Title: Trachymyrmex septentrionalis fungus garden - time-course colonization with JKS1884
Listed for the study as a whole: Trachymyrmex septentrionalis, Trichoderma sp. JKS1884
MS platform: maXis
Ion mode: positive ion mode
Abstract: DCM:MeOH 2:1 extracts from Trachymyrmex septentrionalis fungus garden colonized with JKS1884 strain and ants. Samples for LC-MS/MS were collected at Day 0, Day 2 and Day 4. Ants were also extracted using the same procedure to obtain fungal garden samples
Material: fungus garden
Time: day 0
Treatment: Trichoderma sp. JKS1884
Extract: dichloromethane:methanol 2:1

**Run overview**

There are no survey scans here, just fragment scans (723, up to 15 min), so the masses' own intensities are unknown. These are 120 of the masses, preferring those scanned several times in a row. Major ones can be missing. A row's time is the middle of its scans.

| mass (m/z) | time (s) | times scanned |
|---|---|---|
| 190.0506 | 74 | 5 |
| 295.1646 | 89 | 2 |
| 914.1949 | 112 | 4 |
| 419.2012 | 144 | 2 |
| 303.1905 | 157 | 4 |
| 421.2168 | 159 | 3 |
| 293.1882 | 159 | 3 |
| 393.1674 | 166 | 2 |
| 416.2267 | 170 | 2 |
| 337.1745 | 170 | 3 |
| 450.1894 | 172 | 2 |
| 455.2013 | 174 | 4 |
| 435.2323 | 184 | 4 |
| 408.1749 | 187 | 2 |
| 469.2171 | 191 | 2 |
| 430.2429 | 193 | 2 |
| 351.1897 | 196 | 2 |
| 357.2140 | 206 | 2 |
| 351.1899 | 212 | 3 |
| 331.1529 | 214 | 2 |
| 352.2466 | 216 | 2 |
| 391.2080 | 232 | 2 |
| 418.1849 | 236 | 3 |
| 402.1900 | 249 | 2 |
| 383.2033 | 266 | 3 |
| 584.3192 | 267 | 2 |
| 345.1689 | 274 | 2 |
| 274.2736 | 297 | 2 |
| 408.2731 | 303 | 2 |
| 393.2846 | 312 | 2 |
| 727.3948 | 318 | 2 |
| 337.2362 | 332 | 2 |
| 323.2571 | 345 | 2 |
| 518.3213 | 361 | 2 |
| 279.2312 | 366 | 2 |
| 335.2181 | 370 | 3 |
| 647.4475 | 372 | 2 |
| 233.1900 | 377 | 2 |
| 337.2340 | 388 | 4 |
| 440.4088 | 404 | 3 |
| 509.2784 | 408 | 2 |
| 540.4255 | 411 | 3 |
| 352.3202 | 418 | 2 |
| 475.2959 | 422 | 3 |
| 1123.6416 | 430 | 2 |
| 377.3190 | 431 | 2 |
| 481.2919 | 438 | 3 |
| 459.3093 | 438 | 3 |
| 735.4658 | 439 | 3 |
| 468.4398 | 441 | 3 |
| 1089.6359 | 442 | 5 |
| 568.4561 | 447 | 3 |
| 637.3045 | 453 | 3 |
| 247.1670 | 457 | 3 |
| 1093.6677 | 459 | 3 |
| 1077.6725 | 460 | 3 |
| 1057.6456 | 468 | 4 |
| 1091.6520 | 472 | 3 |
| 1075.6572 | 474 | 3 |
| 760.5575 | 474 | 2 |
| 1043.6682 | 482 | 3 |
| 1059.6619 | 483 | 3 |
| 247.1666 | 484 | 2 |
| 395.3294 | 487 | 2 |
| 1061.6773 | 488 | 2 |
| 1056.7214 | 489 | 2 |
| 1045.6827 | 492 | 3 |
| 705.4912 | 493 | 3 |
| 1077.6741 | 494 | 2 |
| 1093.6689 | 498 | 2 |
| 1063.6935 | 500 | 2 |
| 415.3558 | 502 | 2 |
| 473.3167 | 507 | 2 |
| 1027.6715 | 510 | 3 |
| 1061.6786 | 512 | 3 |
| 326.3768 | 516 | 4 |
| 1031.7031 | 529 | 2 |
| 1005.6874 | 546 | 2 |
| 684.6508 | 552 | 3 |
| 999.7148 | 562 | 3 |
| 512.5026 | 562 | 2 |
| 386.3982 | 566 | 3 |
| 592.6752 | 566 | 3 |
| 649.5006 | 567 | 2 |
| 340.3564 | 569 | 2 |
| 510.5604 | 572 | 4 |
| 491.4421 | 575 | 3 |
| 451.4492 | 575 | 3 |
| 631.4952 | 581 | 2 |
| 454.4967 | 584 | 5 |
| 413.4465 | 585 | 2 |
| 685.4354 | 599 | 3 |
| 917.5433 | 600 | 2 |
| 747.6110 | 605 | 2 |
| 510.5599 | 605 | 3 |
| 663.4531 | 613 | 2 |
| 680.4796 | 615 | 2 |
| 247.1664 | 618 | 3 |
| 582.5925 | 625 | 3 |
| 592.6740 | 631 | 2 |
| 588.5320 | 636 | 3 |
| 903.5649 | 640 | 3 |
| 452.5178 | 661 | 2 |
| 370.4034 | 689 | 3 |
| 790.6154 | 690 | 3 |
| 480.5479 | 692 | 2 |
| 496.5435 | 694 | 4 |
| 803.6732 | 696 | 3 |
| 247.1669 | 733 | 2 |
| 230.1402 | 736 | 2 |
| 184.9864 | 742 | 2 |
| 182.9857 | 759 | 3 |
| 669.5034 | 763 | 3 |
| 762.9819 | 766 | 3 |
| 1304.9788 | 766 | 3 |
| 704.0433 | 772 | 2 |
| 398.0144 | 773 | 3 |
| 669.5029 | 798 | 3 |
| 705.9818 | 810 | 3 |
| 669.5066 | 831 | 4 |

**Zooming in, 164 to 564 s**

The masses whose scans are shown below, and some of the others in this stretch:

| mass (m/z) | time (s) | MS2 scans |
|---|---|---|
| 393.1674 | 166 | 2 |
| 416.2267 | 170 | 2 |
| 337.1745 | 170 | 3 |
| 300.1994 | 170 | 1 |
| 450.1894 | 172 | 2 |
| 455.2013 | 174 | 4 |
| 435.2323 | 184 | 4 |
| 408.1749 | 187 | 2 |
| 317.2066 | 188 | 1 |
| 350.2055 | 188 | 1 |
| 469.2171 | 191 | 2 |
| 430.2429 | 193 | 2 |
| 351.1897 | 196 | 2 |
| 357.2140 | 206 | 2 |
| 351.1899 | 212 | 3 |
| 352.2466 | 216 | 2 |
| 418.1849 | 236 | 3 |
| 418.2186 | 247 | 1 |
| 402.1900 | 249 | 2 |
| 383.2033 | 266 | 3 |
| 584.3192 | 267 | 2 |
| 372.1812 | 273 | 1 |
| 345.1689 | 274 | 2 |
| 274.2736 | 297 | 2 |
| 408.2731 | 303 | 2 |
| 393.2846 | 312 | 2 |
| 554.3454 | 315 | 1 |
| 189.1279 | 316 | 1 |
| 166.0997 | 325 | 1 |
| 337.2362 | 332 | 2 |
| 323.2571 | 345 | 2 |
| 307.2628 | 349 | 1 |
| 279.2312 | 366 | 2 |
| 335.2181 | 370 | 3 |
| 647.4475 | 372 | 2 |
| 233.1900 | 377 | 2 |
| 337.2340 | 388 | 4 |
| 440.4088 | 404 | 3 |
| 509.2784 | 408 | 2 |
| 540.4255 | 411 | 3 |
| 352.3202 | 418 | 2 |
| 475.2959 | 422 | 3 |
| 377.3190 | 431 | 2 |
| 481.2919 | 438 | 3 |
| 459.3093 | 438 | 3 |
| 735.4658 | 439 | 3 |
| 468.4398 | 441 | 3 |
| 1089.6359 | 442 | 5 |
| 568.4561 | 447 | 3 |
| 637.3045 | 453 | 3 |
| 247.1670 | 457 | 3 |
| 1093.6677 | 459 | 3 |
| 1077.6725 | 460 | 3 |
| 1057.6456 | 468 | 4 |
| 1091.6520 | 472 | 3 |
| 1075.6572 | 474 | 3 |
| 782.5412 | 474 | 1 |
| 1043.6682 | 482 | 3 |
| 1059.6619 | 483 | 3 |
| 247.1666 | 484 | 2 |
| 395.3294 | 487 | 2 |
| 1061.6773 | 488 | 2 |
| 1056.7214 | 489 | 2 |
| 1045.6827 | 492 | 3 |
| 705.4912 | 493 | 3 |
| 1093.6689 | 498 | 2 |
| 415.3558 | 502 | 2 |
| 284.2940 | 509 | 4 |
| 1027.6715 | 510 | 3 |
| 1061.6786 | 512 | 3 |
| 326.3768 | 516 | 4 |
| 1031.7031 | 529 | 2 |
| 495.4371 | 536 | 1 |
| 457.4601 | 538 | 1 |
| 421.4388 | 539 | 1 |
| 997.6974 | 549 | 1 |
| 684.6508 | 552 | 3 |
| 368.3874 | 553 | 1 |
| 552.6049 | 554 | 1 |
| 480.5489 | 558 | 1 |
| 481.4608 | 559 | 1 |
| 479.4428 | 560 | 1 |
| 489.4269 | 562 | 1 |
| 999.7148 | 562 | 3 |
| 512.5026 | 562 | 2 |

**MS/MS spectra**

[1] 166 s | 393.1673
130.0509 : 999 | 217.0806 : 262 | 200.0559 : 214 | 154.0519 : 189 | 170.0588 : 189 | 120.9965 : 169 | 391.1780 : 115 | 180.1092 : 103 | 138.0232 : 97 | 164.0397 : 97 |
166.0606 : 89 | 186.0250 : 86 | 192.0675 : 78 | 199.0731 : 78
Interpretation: Likely formula C16H28N2O7S ([M+H]+, ion C16H29N2O7S+). This scan alone may not settle the call. (p = 0.80).
Fragment ions: m/z 200.0559 C8H10NO5+; m/z 199.0731 C8H11N2O4+; m/z 192.0675 C10H10NO3+; m/z 170.0588 C8H10O4+•; m/z 138.0232 C3H8NO3S+; m/z 130.0509 C5H8NO3+; m/z 120.9965 C3H5O3S+

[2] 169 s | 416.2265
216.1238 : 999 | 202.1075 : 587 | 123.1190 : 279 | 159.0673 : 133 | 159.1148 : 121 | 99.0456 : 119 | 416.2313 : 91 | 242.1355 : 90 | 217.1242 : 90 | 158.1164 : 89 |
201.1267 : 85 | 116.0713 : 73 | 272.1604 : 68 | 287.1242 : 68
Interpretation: Likely formula C20H33NO8 ([M+H]+, ion C20H34NO8+). This scan alone may not settle the call. (p = 0.84).
Fragment ions: m/z 416.2313 precursor; m/z 216.1238 C10H18NO4+; m/z 202.1075 C9H16NO4+; m/z 116.0713 C5H10NO2+; m/z 99.0456 C5H7O2+

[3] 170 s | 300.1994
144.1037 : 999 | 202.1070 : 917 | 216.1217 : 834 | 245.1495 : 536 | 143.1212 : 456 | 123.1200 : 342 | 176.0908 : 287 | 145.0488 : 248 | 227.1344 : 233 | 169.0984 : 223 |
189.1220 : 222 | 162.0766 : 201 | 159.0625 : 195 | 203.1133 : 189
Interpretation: Small ions: 144.1037 C7H14NO2+.

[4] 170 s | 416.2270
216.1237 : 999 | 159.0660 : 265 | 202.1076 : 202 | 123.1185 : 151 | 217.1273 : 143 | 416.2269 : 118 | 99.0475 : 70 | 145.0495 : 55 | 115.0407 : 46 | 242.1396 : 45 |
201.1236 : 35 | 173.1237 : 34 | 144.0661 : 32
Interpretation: Likely formula C20H33NO8 ([M+H]+, ion C20H34NO8+). (p = 0.97).
Chance of each structure for C20H33NO8 [M+H]+: COC(=O)CCC(=O)OCCN1C(C)(C)CC(OC(=O)CCC(=O)O)CC1(C)C (in silico): 0.17; none of these: 0.83
Fragment ions: m/z 416.2269 precursor; m/z 242.1396 C12H20NO4+; m/z 216.1237 C10H18NO4+; m/z 202.1076 C9H16NO4+; m/z 159.0660 C7H11O4+; m/z 145.0495 C6H9O4+; m/z 123.1185 C9H15+; m/z 115.0407 C5H7O3+

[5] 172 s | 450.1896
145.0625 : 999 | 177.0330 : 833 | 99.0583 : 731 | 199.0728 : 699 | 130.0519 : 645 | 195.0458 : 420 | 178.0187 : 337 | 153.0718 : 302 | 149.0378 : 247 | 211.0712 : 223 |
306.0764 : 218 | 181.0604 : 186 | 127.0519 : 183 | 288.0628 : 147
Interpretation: Likely formula C18H31N3O8S ([M+H]+, ion C18H32N3O8S+). (p = 0.96).
Fragment ions: m/z 306.0764 C10H16N3O6S+; m/z 211.0712 C9H11N2O4+; m/z 199.0728 C8H11N2O4+; m/z 178.0187 C5H8NO4S+; m/z 153.0718 C12H9+; m/z 149.0378 C4H9N2O2S+; m/z 145.0625 C5H9N2O3+; m/z 127.0519 C5H7N2O2+

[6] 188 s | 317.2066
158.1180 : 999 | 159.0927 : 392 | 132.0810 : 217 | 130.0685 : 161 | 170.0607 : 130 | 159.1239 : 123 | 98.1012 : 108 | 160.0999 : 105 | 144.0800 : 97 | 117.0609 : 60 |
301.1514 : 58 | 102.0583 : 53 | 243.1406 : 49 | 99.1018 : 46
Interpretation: Likely formula C15H28N2O5 ([M+H]+, ion C15H29N2O5+). (p = 0.82).
Fragment ions: m/z 170.0607 C11H8NO+; m/z 160.0999 C10H12N2+•; m/z 159.0927 C10H11N2+; m/z 158.1180 C8H16NO2+; m/z 132.0810 C9H10N+

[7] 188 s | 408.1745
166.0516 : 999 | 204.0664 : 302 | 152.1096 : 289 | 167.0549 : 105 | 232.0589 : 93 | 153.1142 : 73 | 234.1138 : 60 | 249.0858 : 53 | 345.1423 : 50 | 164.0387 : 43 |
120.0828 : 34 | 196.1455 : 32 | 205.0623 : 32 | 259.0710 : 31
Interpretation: Ion formula probably C19H26N3O7+. (p = 0.60).
Fragment ions: m/z 234.1138 C13H16NO3+; m/z 204.0664 C11H10NO3+; m/z 166.0516 C8H8NO3+

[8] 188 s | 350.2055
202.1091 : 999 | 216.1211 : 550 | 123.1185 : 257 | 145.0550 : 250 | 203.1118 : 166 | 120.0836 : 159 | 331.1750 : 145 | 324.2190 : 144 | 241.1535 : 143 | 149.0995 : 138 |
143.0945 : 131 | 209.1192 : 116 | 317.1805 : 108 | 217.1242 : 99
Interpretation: Ion formula probably C18H28N3O4+. This scan alone may not settle the call.

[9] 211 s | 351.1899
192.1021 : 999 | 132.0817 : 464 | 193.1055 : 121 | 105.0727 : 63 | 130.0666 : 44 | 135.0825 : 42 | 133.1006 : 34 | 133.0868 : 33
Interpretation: Likely formula C18H26N2O5 ([M+H]+, ion C18H27N2O5+). (p = 0.93).
Chance of each structure for C18H26N2O5 [M+H]+: CC(C)CC(NC(=O)C(Cc1ccccc1)NCCC(=O)O)C(=O)O: 0.37; none of these: 0.63
Fragment ions: m/z 192.1021 C11H14NO2+; m/z 132.0817 C9H10N+; m/z 130.0666 C9H8N+

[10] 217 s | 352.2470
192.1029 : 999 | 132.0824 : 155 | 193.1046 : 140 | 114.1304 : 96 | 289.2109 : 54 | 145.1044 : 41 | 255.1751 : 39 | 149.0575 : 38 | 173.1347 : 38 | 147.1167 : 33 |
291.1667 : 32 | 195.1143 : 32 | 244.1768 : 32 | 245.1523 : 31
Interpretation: Ion formula C20H34NO4+; adduct and structure open. (p = 0.94).
Fragment ions: m/z 192.1029 C11H14NO2+; m/z 132.0824 C9H10N+

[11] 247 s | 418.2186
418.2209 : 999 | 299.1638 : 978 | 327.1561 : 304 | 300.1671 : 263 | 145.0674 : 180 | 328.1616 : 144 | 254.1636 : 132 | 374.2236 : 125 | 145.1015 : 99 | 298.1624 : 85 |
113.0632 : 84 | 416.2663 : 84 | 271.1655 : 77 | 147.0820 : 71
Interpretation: Ion formula probably C21H33NNaO6+. Another ion of the same compound would help confirm this.

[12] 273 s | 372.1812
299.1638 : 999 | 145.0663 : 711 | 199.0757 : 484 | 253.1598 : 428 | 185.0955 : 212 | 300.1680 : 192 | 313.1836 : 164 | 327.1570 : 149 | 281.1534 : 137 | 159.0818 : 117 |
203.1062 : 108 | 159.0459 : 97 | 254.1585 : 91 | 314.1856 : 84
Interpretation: Ion formula probably C21H26NO5+. (p = 0.60).
Fragment ions: m/z 313.1836 C20H25O3+ loss of CHNO2; m/z 299.1638 C19H23O3+ loss of C2H3NO2; m/z 281.1534 C19H21O2+ loss of C2H5NO3; m/z 253.1598 C18H21O+; m/z 199.0757 C13H11O2+; m/z 159.0818 C11H11O+; m/z 159.0459 C10H7O2+; m/z 145.0663 C10H9O+

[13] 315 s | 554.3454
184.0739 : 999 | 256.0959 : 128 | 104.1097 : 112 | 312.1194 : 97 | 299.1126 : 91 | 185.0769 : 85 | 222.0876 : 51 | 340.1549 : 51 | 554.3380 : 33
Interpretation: Likely formula C26H52NO9P ([M+H]+, ion C26H53NO9P+). (p = 0.97).
Chance of each structure for C26H52NO9P [M+H]+: CC(=O)OC(COCCCCCCCCCCCCCCCC(=O)O)COP(=O)([O-])OCC[N+](C)(C)C: 0.24; CCCCCCCCC1OC1CCCCCCCC(=O)OCC(COP(=O)([O-])OCC[N+](C)(C)C)OO (in silico): 0.05; none of these: 0.71
Fragment ions: m/z 340.1549 C13H27NO7P+; m/z 256.0959 C8H19NO6P+; m/z 184.0739 C5H15NO4P+

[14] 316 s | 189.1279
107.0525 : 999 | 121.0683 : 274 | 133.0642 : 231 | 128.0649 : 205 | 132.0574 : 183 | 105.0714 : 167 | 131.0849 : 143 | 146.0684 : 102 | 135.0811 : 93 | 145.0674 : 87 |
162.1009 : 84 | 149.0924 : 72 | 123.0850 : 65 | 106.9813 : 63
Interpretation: Ion formula probably C13H17O+. This spectrum alone may not be enough to confirm it. Some main peaks are unassigned, so the spectrum may be mixed.

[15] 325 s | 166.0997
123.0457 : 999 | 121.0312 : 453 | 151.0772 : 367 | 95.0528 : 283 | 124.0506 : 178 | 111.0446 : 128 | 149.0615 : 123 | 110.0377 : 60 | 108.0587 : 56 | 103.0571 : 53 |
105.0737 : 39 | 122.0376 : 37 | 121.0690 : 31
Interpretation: Small ions: 151.0772 C9H11O2+, 123.0457 C7H7O2+.

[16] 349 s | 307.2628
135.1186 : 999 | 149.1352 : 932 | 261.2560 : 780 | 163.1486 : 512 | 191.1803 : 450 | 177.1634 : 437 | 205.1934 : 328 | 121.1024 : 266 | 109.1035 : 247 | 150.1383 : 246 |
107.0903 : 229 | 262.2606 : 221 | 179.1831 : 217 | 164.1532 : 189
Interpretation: Ion formula C20H35O2+; adduct and structure open.

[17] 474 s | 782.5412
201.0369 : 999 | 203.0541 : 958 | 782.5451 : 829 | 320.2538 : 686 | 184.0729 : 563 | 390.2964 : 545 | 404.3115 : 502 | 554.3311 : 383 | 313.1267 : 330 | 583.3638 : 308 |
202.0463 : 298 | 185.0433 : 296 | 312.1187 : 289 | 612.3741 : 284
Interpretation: Unassigned.

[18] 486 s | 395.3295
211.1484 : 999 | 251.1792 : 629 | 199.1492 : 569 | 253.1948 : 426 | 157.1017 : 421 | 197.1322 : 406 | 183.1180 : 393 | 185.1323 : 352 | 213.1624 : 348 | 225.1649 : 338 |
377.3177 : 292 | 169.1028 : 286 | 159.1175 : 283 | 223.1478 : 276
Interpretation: Ion formula C28H43O+; adduct and structure open. (p = 1.00).
Fragment ions: m/z 253.1948 C19H25+; m/z 251.1792 C19H23+; m/z 225.1649 C17H21+; m/z 223.1478 C17H19+; m/z 211.1484 C16H19+; m/z 199.1492 C15H19+; m/z 197.1322 C15H17+; m/z 185.1323 C14H17+; m/z 183.1180 C14H15+; m/z 169.1028 C13H13+; m/z 159.1175 C12H15+; m/z 157.1017 C12H13+

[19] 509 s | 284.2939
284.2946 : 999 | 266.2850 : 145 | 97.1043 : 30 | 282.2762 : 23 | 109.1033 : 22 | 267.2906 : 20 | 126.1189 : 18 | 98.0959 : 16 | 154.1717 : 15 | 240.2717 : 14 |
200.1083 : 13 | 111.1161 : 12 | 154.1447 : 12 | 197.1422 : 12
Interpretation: Likely formula C18H37NO ([M+H]+, ion C18H38NO+). (p = 0.90).
Fragment ions: m/z 284.2946 precursor; m/z 266.2850 C18H36N+ loss of H2O; m/z 98.0959 C6H12N+

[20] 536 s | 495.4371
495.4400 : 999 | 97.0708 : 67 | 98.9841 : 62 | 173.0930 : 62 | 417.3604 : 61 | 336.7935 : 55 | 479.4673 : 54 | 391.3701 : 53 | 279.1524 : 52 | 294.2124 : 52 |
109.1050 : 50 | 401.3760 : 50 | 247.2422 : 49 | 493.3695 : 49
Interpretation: Ion formula probably C29H60NaO4+. Another ion of the same compound would help confirm this.

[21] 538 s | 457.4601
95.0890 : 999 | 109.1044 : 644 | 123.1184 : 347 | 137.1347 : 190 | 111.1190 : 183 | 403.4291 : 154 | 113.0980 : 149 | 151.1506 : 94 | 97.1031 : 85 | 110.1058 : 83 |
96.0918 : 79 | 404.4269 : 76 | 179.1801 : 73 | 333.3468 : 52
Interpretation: Likely formula C29H60O3 ([M+H]+, ion C29H61O3+). Some main peaks are unassigned, so the spectrum may be mixed.

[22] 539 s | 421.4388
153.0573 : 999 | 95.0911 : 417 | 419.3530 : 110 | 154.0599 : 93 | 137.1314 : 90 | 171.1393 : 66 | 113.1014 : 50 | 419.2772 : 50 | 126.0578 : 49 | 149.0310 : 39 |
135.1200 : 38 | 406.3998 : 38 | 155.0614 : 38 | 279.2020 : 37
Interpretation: Appears at about the same time as scan 21, and the two masses fit one molecule, C29H60O3, as [M+H]+ there and [M+H-2H2O]+ here. The ion is then C29H57O+.

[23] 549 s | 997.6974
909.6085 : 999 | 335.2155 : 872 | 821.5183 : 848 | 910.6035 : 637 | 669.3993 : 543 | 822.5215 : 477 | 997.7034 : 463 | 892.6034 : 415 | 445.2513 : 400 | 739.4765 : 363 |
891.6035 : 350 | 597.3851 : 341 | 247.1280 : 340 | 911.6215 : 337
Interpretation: Ion formula probably C61H99NaO7P+. Another ion of the same compound would help confirm this. (p = 0.71).
Fragment ions: m/z 997.7034 precursor; m/z 739.4765 C44H68O7P+; m/z 669.3993 C39H58O7P+

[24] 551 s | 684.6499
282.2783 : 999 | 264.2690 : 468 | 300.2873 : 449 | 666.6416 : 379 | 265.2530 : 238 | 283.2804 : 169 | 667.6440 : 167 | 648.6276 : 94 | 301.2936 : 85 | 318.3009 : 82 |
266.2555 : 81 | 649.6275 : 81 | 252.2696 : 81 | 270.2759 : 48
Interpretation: Ion formula probably C42H86NO5+. This scan alone may not settle the call.

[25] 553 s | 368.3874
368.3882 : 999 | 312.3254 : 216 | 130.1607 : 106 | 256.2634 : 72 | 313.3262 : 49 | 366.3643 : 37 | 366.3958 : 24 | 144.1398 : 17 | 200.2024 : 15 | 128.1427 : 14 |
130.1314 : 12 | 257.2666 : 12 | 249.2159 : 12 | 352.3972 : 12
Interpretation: Likely formula C24H49NO ([M+H]+, ion C24H50NO+).

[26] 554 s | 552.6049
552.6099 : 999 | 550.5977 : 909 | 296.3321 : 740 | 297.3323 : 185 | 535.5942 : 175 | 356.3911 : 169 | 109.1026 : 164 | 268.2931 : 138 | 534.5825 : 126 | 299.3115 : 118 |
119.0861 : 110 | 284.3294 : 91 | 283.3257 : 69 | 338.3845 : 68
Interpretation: Ion formula probably C37H78NO+.

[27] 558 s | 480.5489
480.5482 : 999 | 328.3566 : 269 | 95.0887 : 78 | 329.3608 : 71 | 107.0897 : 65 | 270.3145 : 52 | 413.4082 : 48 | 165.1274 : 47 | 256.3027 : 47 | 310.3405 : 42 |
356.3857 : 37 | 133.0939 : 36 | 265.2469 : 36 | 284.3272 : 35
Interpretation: No confident match or formula.

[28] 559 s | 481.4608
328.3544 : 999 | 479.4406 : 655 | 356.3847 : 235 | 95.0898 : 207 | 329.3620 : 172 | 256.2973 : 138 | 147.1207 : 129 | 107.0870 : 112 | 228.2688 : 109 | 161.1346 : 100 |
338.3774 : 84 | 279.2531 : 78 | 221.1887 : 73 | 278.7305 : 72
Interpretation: Ion formula probably C31H61O3+. Another ion of the same compound would help confirm this.

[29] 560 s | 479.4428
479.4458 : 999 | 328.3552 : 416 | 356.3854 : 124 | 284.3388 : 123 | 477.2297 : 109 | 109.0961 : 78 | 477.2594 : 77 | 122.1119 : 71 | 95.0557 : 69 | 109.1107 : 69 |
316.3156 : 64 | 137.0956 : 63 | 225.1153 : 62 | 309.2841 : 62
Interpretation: Not annotated.

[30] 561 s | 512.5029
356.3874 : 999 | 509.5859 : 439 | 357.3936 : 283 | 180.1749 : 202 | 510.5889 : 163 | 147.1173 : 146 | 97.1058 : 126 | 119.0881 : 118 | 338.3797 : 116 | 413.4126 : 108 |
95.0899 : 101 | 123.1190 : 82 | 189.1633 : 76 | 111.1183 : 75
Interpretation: Ion formula C32H66NO3+; adduct and structure open. This scan alone may not settle the call.

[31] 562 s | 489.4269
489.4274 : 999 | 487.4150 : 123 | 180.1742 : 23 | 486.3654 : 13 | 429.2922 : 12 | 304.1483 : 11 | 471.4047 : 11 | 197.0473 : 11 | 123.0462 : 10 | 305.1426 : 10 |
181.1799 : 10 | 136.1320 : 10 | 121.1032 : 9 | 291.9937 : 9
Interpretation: Ion formula probably C30H58NaO3+. Another ion of the same compound would help confirm this.

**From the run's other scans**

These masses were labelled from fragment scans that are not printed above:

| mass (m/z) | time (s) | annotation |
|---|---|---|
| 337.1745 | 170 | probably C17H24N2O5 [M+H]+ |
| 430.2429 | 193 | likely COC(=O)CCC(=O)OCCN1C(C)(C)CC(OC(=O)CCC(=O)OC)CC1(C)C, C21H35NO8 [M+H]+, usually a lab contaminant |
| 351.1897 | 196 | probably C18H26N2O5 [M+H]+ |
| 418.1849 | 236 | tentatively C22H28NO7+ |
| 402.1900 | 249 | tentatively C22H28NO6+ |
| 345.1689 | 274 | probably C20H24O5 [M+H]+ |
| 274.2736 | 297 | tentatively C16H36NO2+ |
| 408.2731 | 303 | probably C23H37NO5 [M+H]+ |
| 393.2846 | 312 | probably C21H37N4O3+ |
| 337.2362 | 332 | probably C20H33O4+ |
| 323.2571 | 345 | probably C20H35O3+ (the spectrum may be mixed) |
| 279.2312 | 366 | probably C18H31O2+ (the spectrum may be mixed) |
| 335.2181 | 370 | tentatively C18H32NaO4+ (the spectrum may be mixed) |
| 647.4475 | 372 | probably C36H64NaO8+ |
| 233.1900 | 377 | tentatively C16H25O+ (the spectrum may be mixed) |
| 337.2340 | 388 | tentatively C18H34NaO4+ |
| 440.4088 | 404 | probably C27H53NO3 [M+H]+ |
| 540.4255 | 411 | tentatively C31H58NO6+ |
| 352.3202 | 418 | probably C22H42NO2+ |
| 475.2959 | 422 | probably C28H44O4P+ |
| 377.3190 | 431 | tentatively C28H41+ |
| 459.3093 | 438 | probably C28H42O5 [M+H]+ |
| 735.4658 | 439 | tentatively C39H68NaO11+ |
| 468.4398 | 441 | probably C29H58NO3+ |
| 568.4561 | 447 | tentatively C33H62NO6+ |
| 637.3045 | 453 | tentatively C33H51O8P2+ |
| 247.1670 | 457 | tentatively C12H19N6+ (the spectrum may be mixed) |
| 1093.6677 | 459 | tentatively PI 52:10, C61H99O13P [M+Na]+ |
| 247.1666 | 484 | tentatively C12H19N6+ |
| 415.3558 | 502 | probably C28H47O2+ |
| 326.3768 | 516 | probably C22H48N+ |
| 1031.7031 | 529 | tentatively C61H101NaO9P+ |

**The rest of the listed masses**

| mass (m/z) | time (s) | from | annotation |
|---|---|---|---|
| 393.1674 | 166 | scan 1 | probably C16H28N2O7S [M+H]+ |
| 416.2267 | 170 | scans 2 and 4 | probably C20H33NO8 [M+H]+ |
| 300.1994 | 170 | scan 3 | unknown |
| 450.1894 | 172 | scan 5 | probably C18H31N3O8S [M+H]+ |
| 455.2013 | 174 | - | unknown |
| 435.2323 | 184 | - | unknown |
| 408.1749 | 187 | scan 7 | tentatively C19H26N3O7+ |
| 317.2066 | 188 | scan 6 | probably C15H28N2O5 [M+H]+ |
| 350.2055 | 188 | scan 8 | tentatively C18H28N3O4+ |
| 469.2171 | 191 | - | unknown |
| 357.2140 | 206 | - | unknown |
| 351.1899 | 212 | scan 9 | probably C18H26N2O5 [M+H]+ |
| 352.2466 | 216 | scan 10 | C20H34NO4+ |
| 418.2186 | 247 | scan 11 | tentatively C21H33NNaO6+ |
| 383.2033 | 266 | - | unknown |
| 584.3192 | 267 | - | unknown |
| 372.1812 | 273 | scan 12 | tentatively C21H26NO5+ |
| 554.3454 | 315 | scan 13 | probably C26H52NO9P [M+H]+ |
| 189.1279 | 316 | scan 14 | tentatively C13H17O+ (the spectrum may be mixed) |
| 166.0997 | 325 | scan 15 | unknown |
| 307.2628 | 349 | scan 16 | probably C20H35O2+ |
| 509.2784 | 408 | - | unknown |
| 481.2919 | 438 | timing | probably [M+Na]+ of the molecule that gives 459.3093 (C28H42O5) |
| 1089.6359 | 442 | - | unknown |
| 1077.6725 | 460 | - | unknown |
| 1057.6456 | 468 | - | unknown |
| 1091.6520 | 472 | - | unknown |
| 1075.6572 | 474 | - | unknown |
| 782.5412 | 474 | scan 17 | unknown |
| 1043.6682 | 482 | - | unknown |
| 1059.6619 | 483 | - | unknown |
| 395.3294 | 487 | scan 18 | C28H43O+ |
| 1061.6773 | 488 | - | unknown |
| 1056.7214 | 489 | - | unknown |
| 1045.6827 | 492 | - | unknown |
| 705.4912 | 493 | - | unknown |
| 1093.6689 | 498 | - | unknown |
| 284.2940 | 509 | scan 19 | probably C18H37NO [M+H]+ |
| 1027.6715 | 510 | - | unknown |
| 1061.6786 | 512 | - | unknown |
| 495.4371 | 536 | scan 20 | tentatively C29H60NaO4+ |
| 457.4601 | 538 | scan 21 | probably C29H60O3 [M+H]+ (the spectrum may be mixed) |
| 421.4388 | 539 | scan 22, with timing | probably [M+H-2H2O]+ of the molecule that gives 457.4601 (C29H60O3) |
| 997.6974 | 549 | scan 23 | tentatively C61H99NaO7P+ |
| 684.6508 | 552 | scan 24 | tentatively C42H86NO5+ |
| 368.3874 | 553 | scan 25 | probably C24H49NO [M+H]+ |
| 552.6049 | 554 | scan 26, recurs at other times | tentatively C37H78NO+ (perhaps background, or a peak's tail) |
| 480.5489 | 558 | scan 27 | unknown |
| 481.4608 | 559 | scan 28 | tentatively C31H61O3+ |
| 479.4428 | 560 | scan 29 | unknown |
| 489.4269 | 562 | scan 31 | tentatively C30H58NaO3+ |
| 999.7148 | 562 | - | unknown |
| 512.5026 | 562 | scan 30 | probably C32H66NO3+ |

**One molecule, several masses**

- At 438 s, 2 masses probably come from one molecule, C28H42O5: 459.3093 [M+H]+ and 481.2919 [M+Na]+.
- At 538 s, 2 masses probably come from one molecule, C29H60O3: 457.4601 [M+H]+ and 421.4388 [M+H-2H2O]+.